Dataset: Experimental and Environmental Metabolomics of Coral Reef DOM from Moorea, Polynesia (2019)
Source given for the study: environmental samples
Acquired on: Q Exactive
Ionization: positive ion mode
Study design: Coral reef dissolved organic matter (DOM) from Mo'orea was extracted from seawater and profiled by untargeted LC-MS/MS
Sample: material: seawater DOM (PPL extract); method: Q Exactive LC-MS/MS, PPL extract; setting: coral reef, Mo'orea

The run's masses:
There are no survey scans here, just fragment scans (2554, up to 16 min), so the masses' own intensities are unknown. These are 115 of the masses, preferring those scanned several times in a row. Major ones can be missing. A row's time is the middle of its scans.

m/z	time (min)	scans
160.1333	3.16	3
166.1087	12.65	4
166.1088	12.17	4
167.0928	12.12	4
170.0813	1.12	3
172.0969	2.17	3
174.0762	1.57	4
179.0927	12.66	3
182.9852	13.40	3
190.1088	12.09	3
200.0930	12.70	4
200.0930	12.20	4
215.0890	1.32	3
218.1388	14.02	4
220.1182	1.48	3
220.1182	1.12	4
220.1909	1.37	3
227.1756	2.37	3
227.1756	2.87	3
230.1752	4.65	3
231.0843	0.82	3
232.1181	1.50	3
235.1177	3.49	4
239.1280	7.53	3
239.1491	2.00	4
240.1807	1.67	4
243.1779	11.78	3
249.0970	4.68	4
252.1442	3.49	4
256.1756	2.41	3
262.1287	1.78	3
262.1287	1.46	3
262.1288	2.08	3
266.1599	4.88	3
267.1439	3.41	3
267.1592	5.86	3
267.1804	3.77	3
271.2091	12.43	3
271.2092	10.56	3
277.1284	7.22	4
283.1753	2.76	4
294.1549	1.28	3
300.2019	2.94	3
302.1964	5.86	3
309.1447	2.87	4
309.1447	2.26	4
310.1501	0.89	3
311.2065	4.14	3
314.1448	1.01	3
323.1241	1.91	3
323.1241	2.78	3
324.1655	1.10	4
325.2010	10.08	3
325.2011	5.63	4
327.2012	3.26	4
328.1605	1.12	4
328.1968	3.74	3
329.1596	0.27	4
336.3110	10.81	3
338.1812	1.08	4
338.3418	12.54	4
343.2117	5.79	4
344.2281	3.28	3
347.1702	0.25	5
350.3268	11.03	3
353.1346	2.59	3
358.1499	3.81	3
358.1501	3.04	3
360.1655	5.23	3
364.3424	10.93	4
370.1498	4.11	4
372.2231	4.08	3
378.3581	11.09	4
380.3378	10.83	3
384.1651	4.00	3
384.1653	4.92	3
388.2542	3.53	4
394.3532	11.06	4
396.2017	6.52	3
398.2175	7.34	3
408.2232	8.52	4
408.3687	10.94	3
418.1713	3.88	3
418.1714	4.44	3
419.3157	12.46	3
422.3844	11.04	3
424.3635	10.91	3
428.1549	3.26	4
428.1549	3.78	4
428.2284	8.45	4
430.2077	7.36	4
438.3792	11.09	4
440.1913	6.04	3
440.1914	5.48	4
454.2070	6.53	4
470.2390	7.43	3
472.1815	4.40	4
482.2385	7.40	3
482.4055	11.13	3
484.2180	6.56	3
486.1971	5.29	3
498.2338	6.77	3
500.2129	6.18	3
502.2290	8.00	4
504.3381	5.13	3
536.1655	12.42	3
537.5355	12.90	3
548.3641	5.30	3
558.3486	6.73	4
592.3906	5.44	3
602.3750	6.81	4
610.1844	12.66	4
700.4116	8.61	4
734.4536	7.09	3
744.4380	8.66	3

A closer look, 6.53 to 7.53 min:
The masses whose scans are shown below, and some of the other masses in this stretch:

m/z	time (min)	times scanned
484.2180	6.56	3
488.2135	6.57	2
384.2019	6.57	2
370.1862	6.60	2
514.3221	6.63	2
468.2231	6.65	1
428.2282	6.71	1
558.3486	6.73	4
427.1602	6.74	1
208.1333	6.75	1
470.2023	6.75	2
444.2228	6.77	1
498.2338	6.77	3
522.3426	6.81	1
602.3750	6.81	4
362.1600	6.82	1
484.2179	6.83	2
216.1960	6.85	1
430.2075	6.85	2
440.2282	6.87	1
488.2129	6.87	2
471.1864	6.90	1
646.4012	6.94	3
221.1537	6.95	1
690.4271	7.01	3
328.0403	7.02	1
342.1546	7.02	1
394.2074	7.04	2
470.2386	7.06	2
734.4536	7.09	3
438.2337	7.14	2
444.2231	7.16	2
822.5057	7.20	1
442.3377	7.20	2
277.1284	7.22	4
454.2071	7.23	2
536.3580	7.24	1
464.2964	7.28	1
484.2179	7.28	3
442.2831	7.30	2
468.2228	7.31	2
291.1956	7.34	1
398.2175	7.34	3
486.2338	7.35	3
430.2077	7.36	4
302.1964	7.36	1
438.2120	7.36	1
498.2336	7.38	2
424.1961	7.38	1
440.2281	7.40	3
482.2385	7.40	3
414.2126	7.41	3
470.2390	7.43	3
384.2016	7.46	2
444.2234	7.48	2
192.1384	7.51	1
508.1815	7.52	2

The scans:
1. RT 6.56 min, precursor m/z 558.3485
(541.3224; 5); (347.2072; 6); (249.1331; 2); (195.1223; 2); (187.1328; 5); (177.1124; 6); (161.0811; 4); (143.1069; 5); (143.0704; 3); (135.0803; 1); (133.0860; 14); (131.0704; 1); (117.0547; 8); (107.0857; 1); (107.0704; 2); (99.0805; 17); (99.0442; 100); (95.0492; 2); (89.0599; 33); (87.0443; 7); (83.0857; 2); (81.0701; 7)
C25H52NO12+; most likely C25H48O12 as [M+NH4]+. No structure assigned.
Peaks:
  81.0701: C6H9+
  87.0443: C4H7O2+
  89.0599: C4H9O2+
  99.0442: C5H7O2+
  99.0805: C6H11O+
  117.0547: C5H9O3+
  133.0860: C6H13O3+
  143.1069: C8H15O2+
  161.0811: C7H13O4+
  177.1124: C8H17O4+
  187.1328: C10H19O3+
  541.3224: C25H49O12+ (NH3 lost)

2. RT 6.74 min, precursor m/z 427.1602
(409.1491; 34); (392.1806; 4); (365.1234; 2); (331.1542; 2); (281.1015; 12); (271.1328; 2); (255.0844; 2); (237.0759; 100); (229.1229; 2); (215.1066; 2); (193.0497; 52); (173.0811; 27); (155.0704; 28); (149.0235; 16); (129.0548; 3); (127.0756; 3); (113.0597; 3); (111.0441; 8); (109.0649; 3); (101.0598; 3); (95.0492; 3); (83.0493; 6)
C20H27O10+; most likely C20H26O10 as [M+H]+. No structure assigned.
Peaks:
  83.0493: C5H7O+
  111.0441: C6H7O2+
  149.0235: C8H5O3+
  155.0704: C8H11O3+
  173.0811: C8H13O4+
  193.0497: C10H9O4+
  237.0759: C12H13O5+
  281.1015: C14H17O6+
  409.1491: C20H25O9+ (H2O lost)

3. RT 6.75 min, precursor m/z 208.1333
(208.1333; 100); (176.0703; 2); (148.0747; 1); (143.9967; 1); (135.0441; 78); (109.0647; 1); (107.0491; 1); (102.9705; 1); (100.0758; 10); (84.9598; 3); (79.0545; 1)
The ion is C12H18NO2+.
Peaks:
  100.0758: C5H10NO+
  135.0441: C8H7O2+ (C4H11N lost)
  208.1333: precursor

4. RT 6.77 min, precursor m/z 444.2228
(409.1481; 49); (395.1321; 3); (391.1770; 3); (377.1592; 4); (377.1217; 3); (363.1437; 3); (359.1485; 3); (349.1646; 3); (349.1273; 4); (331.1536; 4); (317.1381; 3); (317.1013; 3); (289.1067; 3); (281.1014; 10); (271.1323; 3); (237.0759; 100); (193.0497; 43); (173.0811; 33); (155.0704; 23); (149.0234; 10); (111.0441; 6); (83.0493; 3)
C21H34NO9+; most likely C21H30O9 as [M+NH4]+. No structure assigned.
Peaks:
  111.0441: C6H7O2+
  149.0234: C8H5O3+
  155.0704: C8H11O3+
  173.0811: C8H13O4+
  193.0497: C10H9O4+
  237.0759: C12H13O5+
  281.1014: C14H17O6+
  377.1592: C20H25O7+

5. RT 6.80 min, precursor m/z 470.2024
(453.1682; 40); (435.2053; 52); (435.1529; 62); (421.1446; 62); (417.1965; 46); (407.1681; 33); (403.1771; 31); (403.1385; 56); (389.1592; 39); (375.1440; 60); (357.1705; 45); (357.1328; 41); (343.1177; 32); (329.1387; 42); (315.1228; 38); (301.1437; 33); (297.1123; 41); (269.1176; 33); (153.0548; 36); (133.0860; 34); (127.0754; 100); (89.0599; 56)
C22H32NO10+; most likely C22H28O10 as [M+NH4]+. No structure assigned.
Peaks:
  89.0599: C4H9O2+
  127.0754: C7H11O2+
  133.0860: C6H13O3+
  153.0548: C8H9O3+
  301.1437: C18H21O4+
  329.1387: C19H21O5+
  343.1177: C19H19O6+
  357.1328: C20H21O6+
  357.1705: C21H25O5+
  375.1440: C20H23O7+
  389.1592: C21H25O7+
  403.1385: C21H23O8+

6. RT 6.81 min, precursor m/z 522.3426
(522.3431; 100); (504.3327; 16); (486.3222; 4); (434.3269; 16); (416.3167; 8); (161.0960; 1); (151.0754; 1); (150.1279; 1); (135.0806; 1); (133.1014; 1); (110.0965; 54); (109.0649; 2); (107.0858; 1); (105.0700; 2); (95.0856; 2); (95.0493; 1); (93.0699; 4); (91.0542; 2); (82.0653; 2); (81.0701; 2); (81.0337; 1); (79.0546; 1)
The ion is C29H48NO7+.
Peaks:
  81.0701: C6H9+
  93.0699: C7H9+
  109.0649: C7H9O+
  110.0965: C7H12N+
  416.3167: C26H42NO3+
  434.3269: C26H44NO4+ (C3H4O3 lost)
  486.3222: C29H44NO5+ (2 H2O lost)
  504.3327: C29H46NO6+ (H2O lost)
  522.3431: precursor

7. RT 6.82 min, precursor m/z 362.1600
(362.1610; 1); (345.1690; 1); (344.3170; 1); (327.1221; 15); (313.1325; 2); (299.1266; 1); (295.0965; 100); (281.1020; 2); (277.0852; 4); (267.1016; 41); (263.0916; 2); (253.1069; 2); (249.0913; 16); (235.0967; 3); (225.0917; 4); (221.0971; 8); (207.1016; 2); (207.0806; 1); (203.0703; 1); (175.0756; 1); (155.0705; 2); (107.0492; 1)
C19H24NO6+; most likely C19H20O6 as [M+NH4]+. No structure assigned.
Peaks:
  221.0971: C16H13O+
  249.0913: C17H13O2+
  267.1016: C17H15O3+
  277.0852: C18H13O3+
  295.0965: C18H15O4+
  327.1221: C19H19O5+ (H2O + NH3 lost)
  362.1610: precursor

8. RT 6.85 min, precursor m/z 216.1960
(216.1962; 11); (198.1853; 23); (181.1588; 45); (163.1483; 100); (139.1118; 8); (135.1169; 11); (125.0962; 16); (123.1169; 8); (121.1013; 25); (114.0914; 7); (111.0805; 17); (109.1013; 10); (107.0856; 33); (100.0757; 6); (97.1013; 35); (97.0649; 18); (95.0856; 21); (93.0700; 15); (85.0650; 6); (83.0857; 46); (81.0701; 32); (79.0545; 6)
The ion is C12H26NO2+.
Peaks:
  79.0545: C6H7+
  81.0701: C6H9+
  83.0857: C6H11+
  85.0650: C5H9O+
  93.0700: C7H9+
  95.0856: C7H11+
  97.0649: C6H9O+
  97.1013: C7H13+
  100.0757: C5H10NO+
  107.0856: C8H11+
  109.1013: C8H13+
  111.0805: C7H11O+
  114.0914: C6H12NO+
  121.1013: C9H13+
  123.1169: C9H15+
  135.1169: C10H15+
  139.1118: C9H15O+
  163.1483: C12H19+ (2 H2O + NH3 lost)
  181.1588: C12H21O+ (H2O + NH3 lost)
  198.1853: C12H24NO+ (H2O lost)
  216.1962: precursor

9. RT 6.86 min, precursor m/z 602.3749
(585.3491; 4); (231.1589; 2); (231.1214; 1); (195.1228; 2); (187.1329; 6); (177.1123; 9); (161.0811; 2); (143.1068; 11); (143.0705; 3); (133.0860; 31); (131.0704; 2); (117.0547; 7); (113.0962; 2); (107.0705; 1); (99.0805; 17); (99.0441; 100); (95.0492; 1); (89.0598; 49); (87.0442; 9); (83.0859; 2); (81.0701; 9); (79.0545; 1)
C27H56NO13+; most likely C27H52O13 as [M+NH4]+. No structure assigned.
Peaks:
  81.0701: C6H9+
  87.0442: C4H7O2+
  89.0598: C4H9O2+
  99.0441: C5H7O2+
  99.0805: C6H11O+
  117.0547: C5H9O3+
  133.0860: C6H13O3+
  143.1068: C8H15O2+
  177.1123: C8H17O4+
  187.1329: C10H19O3+

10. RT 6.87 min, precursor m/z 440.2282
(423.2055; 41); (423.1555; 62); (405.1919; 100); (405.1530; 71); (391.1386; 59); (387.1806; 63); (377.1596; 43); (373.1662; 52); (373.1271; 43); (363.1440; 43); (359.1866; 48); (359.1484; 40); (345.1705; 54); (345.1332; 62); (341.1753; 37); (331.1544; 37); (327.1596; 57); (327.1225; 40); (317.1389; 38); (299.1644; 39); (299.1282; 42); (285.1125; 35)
C22H34NO8+; most likely C22H30O8 as [M+NH4]+. No structure assigned.
Peaks:
  299.1644: C19H23O3+
  327.1225: C19H19O5+
  327.1596: C20H23O4+
  331.1544: C19H23O5+
  341.1753: C21H25O4+
  345.1332: C19H21O6+
  345.1705: C20H25O5+
  359.1484: C20H23O6+
  359.1866: C21H27O5+
  363.1440: C19H23O7+
  373.1662: C21H25O6+
  377.1596: C20H25O7+
  387.1806: C22H27O6+ (2 H2O + NH3 lost)
  405.1919: C22H29O7+ (H2O + NH3 lost)

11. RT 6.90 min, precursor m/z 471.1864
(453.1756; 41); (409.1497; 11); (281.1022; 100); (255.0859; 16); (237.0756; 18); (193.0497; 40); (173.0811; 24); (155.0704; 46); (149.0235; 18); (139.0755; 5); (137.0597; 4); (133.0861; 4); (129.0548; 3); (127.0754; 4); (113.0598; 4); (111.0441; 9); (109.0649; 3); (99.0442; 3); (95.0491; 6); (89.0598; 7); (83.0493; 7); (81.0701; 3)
Ion formula probably C22H31O11+.
Peaks:
  83.0493: C5H7O+
  89.0598: C4H9O2+
  95.0491: C6H7O+
  111.0441: C6H7O2+
  127.0754: C7H11O2+
  139.0755: C8H11O2+
  149.0235: C8H5O3+
  155.0704: C8H11O3+
  173.0811: C8H13O4+
  193.0497: C10H9O4+
  237.0756: C12H13O5+
  255.0859: C12H15O6+
  281.1022: C14H17O6+
  409.1497: C20H25O9+ (C2H6O2 lost)
  453.1756: C22H29O10+ (H2O lost)

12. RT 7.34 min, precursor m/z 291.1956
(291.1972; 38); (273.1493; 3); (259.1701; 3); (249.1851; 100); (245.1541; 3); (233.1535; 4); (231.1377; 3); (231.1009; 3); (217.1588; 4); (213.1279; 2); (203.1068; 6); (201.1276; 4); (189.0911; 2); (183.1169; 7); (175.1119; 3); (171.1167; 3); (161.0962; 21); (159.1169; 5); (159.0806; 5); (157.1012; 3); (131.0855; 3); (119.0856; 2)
The ion is C18H27O3+.
Peaks:
  159.0806: C11H11O+
  159.1169: C12H15+
  161.0962: C11H13O+
  203.1068: C13H15O2+ (C5H12O lost)
  217.1588: C15H21O+ (C3H6O2 lost)
  233.1535: C15H21O2+ (C3H6O lost)
  249.1851: C16H25O2+ (C2H2O lost)
  291.1972: precursor

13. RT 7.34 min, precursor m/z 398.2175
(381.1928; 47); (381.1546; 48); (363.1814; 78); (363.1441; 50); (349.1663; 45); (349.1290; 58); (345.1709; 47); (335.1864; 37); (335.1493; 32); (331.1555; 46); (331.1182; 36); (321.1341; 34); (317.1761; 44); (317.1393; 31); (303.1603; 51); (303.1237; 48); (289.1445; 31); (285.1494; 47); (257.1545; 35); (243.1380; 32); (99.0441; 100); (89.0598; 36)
C20H32NO7+; most likely C20H28O7 as [M+NH4]+. No structure assigned.
Peaks:
  89.0598: C4H9O2+
  99.0441: C5H7O2+
  257.1545: C17H21O2+
  285.1494: C18H21O3+
  289.1445: C17H21O4+
  303.1237: C17H19O5+
  303.1603: C18H23O4+
  317.1393: C18H21O5+
  317.1761: C19H25O4+
  321.1341: C17H21O6+
  331.1555: C19H23O5+
  335.1493: C18H23O6+
  335.1864: C19H27O5+ (CH5NO2 lost)
  345.1709: C20H25O5+ (2 H2O + NH3 lost)
  349.1663: C19H25O6+
  363.1814: C20H27O6+ (H2O + NH3 lost)

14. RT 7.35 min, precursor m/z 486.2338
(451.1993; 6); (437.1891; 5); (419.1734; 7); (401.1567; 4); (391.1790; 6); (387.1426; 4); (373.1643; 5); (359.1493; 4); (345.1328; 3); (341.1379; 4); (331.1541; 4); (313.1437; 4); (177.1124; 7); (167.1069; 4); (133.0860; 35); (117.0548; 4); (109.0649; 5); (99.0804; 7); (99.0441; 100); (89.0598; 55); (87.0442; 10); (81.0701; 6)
C23H36NO10+; most likely C23H32O10 as [M+NH4]+. No structure assigned.
Peaks:
  81.0701: C6H9+
  87.0442: C4H7O2+
  89.0598: C4H9O2+
  99.0441: C5H7O2+
  99.0804: C6H11O+
  109.0649: C7H9O+
  133.0860: C6H13O3+
  167.1069: C10H15O2+
  177.1124: C8H17O4+
  359.1493: C20H23O6+
  373.1643: C21H25O6+

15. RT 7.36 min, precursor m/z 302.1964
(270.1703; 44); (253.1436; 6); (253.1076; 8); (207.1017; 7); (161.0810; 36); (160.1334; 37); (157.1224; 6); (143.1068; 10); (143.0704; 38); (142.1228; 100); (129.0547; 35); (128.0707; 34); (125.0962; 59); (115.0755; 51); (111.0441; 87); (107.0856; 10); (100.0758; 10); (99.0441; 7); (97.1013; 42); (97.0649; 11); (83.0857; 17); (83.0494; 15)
C15H28NO5+; most likely C15H27NO5 as [M+H]+. No structure assigned.
Peaks:
  83.0494: C5H7O+
  83.0857: C6H11+
  97.0649: C6H9O+
  97.1013: C7H13+
  99.0441: C5H7O2+
  100.0758: C5H10NO+
  107.0856: C8H11+
  111.0441: C6H7O2+
  115.0755: C6H11O2+
  125.0962: C8H13O+
  128.0707: C6H10NO2+
  129.0547: C6H9O3+
  142.1228: C8H16NO+
  143.0704: C7H11O3+
  143.1068: C8H15O2+
  157.1224: C9H17O2+
  160.1334: C8H18NO2+
  161.0810: C7H13O4+
  207.1017: C12H15O3+
  253.1436: C14H21O4+
  270.1703: C14H24NO4+ (CH4O lost)

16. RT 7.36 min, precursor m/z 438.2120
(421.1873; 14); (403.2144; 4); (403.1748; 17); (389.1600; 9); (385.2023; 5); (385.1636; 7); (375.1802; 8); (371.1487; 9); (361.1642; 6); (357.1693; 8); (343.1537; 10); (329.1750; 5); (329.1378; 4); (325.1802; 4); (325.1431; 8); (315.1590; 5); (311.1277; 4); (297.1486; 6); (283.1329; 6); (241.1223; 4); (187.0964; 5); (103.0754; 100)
C22H32NO8+; most likely C22H28O8 as [M+NH4]+. No structure assigned.
Peaks:
  103.0754: C5H11O2+
  187.0964: C9H15O4+
  241.1223: C16H17O2+
  297.1486: C19H21O3+
  311.1277: C19H19O4+
  315.1590: C19H23O4+
  325.1431: C20H21O4+
  325.1802: C21H25O3+
  329.1378: C19H21O5+
  329.1750: C20H25O4+
  343.1537: C20H23O5+
  357.1693: C21H25O5+
  361.1642: C20H25O6+ (C2H7NO2 lost)
  371.1487: C21H23O6+
  375.1802: C21H27O6+ (CH5NO2 lost)
  385.1636: C22H25O6+ (2 H2O + NH3 lost)
  389.1600: C21H25O7+
  403.1748: C22H27O7+ (H2O + NH3 lost)
  421.1873: C22H29O8+ (NH3 lost)

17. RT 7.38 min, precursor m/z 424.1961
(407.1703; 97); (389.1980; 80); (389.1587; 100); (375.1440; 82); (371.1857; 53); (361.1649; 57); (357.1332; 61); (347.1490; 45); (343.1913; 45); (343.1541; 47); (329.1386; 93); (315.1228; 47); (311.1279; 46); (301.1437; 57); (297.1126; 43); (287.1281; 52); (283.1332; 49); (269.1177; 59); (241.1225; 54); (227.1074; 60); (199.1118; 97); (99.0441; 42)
C21H30NO8+; most likely C21H26O8 as [M+NH4]+. No structure assigned.
Peaks:
  99.0441: C5H7O2+
  199.1118: C14H15O+
  227.1074: C15H15O2+
  241.1225: C16H17O2+
  283.1332: C18H19O3+
  287.1281: C17H19O4+
  297.1126: C18H17O4+
  301.1437: C18H21O4+
  311.1279: C19H19O4+
  315.1228: C18H19O5+
  329.1386: C19H21O5+
  343.1541: C20H23O5+
  347.1490: C19H23O6+ (C2H7NO2 lost)
  357.1332: C20H21O6+
  361.1649: C20H25O6+ (CH5NO2 lost)
  375.1440: C20H23O7+
  389.1587: C21H25O7+ (H2O + NH3 lost)
  407.1703: C21H27O8+ (NH3 lost)

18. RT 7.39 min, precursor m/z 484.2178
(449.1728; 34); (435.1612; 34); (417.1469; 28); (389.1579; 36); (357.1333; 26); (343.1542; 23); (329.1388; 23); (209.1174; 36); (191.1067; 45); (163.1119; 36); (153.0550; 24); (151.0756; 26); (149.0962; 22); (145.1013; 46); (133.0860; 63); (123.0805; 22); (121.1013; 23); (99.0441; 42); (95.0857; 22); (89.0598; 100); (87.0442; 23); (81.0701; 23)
C23H34NO10+; most likely C23H30O10 as [M+NH4]+. No structure assigned.
Peaks:
  81.0701: C6H9+
  87.0442: C4H7O2+
  89.0598: C4H9O2+
  95.0857: C7H11+
  99.0441: C5H7O2+
  121.1013: C9H13+
  123.0805: C8H11O+
  133.0860: C6H13O3+
  145.1013: C11H13+
  149.0962: C10H13O+
  151.0756: C9H11O2+
  153.0550: C8H9O3+
  163.1119: C11H15O+
  191.1067: C12H15O2+
  209.1174: C12H17O3+
  343.1542: C20H23O5+
  357.1333: C20H21O6+

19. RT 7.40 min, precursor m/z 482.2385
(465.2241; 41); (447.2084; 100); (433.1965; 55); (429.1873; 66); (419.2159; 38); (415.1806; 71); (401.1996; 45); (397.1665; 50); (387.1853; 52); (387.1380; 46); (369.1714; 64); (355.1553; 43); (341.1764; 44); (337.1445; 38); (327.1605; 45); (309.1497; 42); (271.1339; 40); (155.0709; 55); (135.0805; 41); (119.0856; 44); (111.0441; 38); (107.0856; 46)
The ion is C24H36NO9+. A better scan would help confirm this.
Peaks:
  107.0856: C8H11+
  111.0441: C6H7O2+
  119.0856: C9H11+
  135.0805: C9H11O+
  155.0709: C8H11O3+
  271.1339: C17H19O3+
  337.1445: C21H21O4+
  341.1764: C21H25O4+
  355.1553: C21H23O5+
  369.1714: C22H25O5+
  397.1665: C23H25O6+
  419.2159: C19H33NO9+•

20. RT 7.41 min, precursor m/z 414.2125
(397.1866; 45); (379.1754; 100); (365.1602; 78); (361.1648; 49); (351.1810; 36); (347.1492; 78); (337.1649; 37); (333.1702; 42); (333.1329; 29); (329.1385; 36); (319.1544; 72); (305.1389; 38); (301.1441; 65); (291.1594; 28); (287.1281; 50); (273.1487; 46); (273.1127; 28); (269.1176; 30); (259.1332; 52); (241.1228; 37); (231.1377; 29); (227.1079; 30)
C20H32NO8+; most likely C20H28O8 as [M+NH4]+. No structure assigned.
Peaks:
  227.1079: C15H15O2+
  231.1377: C15H19O2+
  269.1176: C17H17O3+
  273.1487: C17H21O3+
  287.1281: C17H19O4+
  291.1594: C17H23O4+
  301.1441: C18H21O4+
  305.1389: C17H21O5+
  319.1544: C18H23O5+
  329.1385: C19H21O5+
  333.1329: C18H21O6+
  333.1702: C19H25O5+
  337.1649: C18H25O6+ (C2H7NO2 lost)
  347.1492: C19H23O6+
  351.1810: C19H27O6+ (CH5NO2 lost)
  361.1648: C20H25O6+ (2 H2O + NH3 lost)
  365.1602: C19H25O7+
  379.1754: C20H27O7+ (H2O + NH3 lost)
  397.1866: C20H29O8+ (NH3 lost)

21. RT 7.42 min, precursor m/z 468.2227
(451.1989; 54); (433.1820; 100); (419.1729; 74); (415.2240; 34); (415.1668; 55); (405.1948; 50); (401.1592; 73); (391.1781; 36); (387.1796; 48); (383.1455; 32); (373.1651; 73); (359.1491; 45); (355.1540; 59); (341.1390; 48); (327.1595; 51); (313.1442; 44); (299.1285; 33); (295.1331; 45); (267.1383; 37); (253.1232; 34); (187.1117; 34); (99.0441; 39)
C23H34NO9+; most likely C23H30O9 as [M+NH4]+. No structure assigned.
Peaks:
  99.0441: C5H7O2+
  187.1117: C13H15O+
  253.1232: C17H17O2+
  327.1595: C20H23O4+
  341.1390: C20H21O5+
  355.1540: C21H23O5+
  359.1491: C20H23O6+
  373.1651: C21H25O6+
  387.1796: C22H27O6+
  401.1592: C22H25O7+

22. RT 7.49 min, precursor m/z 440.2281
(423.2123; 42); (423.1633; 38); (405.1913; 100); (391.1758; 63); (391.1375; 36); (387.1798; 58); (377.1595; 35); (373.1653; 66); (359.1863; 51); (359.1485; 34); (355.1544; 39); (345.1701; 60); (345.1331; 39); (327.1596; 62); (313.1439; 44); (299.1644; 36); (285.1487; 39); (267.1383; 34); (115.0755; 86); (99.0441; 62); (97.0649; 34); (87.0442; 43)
C22H34NO8+; most likely C22H30O8 as [M+NH4]+. No structure assigned.
Peaks:
  87.0442: C4H7O2+
  97.0649: C6H9O+
  99.0441: C5H7O2+
  115.0755: C6H11O2+
  299.1644: C19H23O3+
  313.1439: C19H21O4+
  327.1596: C20H23O4+
  345.1331: C19H21O6+
  345.1701: C20H25O5+
  355.1544: C21H23O5+
  359.1485: C20H23O6+
  359.1863: C21H27O5+
  373.1653: C21H25O6+
  377.1595: C20H25O7+
  387.1798: C22H27O6+ (2 H2O + NH3 lost)
  391.1758: C21H27O7+
  405.1913: C22H29O7+ (H2O + NH3 lost)

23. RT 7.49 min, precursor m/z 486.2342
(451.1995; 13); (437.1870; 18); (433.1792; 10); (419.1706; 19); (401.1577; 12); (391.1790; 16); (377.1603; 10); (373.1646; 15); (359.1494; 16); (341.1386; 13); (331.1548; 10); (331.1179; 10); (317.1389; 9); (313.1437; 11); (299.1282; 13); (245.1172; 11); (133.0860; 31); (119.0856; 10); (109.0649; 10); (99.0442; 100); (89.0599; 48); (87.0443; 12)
C23H36NO10+; most likely C23H32O10 as [M+NH4]+. No structure assigned.
Peaks:
  87.0443: C4H7O2+
  89.0599: C4H9O2+
  99.0442: C5H7O2+
  109.0649: C7H9O+
  119.0856: C9H11+
  133.0860: C6H13O3+
  245.1172: C15H17O3+
  341.1386: C20H21O5+
  359.1494: C20H23O6+
  373.1646: C21H25O6+
  377.1603: C20H25O7+
  419.1706: C22H27O8+

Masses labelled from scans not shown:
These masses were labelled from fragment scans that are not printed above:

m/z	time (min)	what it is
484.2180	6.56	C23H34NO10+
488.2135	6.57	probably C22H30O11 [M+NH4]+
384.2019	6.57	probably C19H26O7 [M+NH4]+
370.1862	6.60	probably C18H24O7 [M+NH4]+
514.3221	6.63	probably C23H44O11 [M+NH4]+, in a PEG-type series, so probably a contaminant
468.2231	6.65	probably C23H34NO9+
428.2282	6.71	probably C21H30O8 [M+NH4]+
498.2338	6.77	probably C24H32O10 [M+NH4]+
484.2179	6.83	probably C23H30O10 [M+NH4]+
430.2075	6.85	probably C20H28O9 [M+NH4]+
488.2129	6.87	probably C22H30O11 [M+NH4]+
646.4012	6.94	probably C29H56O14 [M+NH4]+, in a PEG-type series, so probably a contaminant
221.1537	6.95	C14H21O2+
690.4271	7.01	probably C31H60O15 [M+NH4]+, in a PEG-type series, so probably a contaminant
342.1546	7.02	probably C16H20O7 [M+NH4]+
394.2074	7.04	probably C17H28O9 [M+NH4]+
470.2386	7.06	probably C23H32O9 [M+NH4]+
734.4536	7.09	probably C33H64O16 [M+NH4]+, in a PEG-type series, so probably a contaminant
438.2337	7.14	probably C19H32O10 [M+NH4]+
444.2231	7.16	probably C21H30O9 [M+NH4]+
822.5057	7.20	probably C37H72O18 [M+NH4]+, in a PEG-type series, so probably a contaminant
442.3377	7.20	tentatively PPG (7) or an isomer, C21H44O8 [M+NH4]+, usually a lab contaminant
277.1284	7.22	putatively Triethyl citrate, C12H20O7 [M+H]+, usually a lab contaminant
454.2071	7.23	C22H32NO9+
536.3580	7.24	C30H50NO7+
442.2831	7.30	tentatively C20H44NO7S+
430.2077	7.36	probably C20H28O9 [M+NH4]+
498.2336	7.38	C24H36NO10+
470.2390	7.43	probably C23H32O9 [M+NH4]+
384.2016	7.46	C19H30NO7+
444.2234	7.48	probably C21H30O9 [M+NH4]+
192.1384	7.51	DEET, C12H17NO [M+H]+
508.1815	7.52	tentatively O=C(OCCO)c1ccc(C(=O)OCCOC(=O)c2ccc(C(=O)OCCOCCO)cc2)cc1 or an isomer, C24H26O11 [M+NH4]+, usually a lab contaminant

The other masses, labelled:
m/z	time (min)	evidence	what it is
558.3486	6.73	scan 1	probably C25H48O12 [M+NH4]+, in a PEG-type series, so probably a contaminant
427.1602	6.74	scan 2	probably C20H26O10 [M+H]+
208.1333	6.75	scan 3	C12H18NO2+
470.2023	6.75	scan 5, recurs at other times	probably C22H28O10 [M+NH4]+ (perhaps background, or a peak's tail)
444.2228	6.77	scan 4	probably C21H30O9 [M+NH4]+
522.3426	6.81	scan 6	C29H48NO7+
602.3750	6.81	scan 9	probably C27H52O13 [M+NH4]+, in a PEG-type series, so probably a contaminant
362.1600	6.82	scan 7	probably C19H20O6 [M+NH4]+
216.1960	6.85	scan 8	C12H26NO2+
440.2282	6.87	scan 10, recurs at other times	probably C22H30O8 [M+NH4]+ (perhaps background, or a peak's tail)
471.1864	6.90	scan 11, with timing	probably [M+H]+ of the molecule that gives 488.2129 (C22H30O11)
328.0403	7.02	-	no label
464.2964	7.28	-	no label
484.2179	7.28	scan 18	probably C23H30O10 [M+NH4]+
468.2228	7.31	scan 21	probably C23H30O9 [M+NH4]+
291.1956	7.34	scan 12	C18H27O3+
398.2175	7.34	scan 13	probably C20H28O7 [M+NH4]+
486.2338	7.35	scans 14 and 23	probably C23H32O10 [M+NH4]+
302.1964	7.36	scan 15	probably C15H27NO5 [M+H]+
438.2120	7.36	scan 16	probably C22H28O8 [M+NH4]+
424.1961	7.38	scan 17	probably C21H26O8 [M+NH4]+
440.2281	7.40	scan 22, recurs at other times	probably C22H30O8 [M+NH4]+ (perhaps background, or a peak's tail)
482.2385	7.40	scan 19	probably C24H36NO9+
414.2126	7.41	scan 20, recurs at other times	probably C20H28O8 [M+NH4]+ (perhaps background, or a peak's tail)

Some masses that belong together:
- At 6.87 min, 2 masses probably come from one molecule, C22H30O11: 488.2129 [M+NH4]+ and 471.1864 [M+H]+.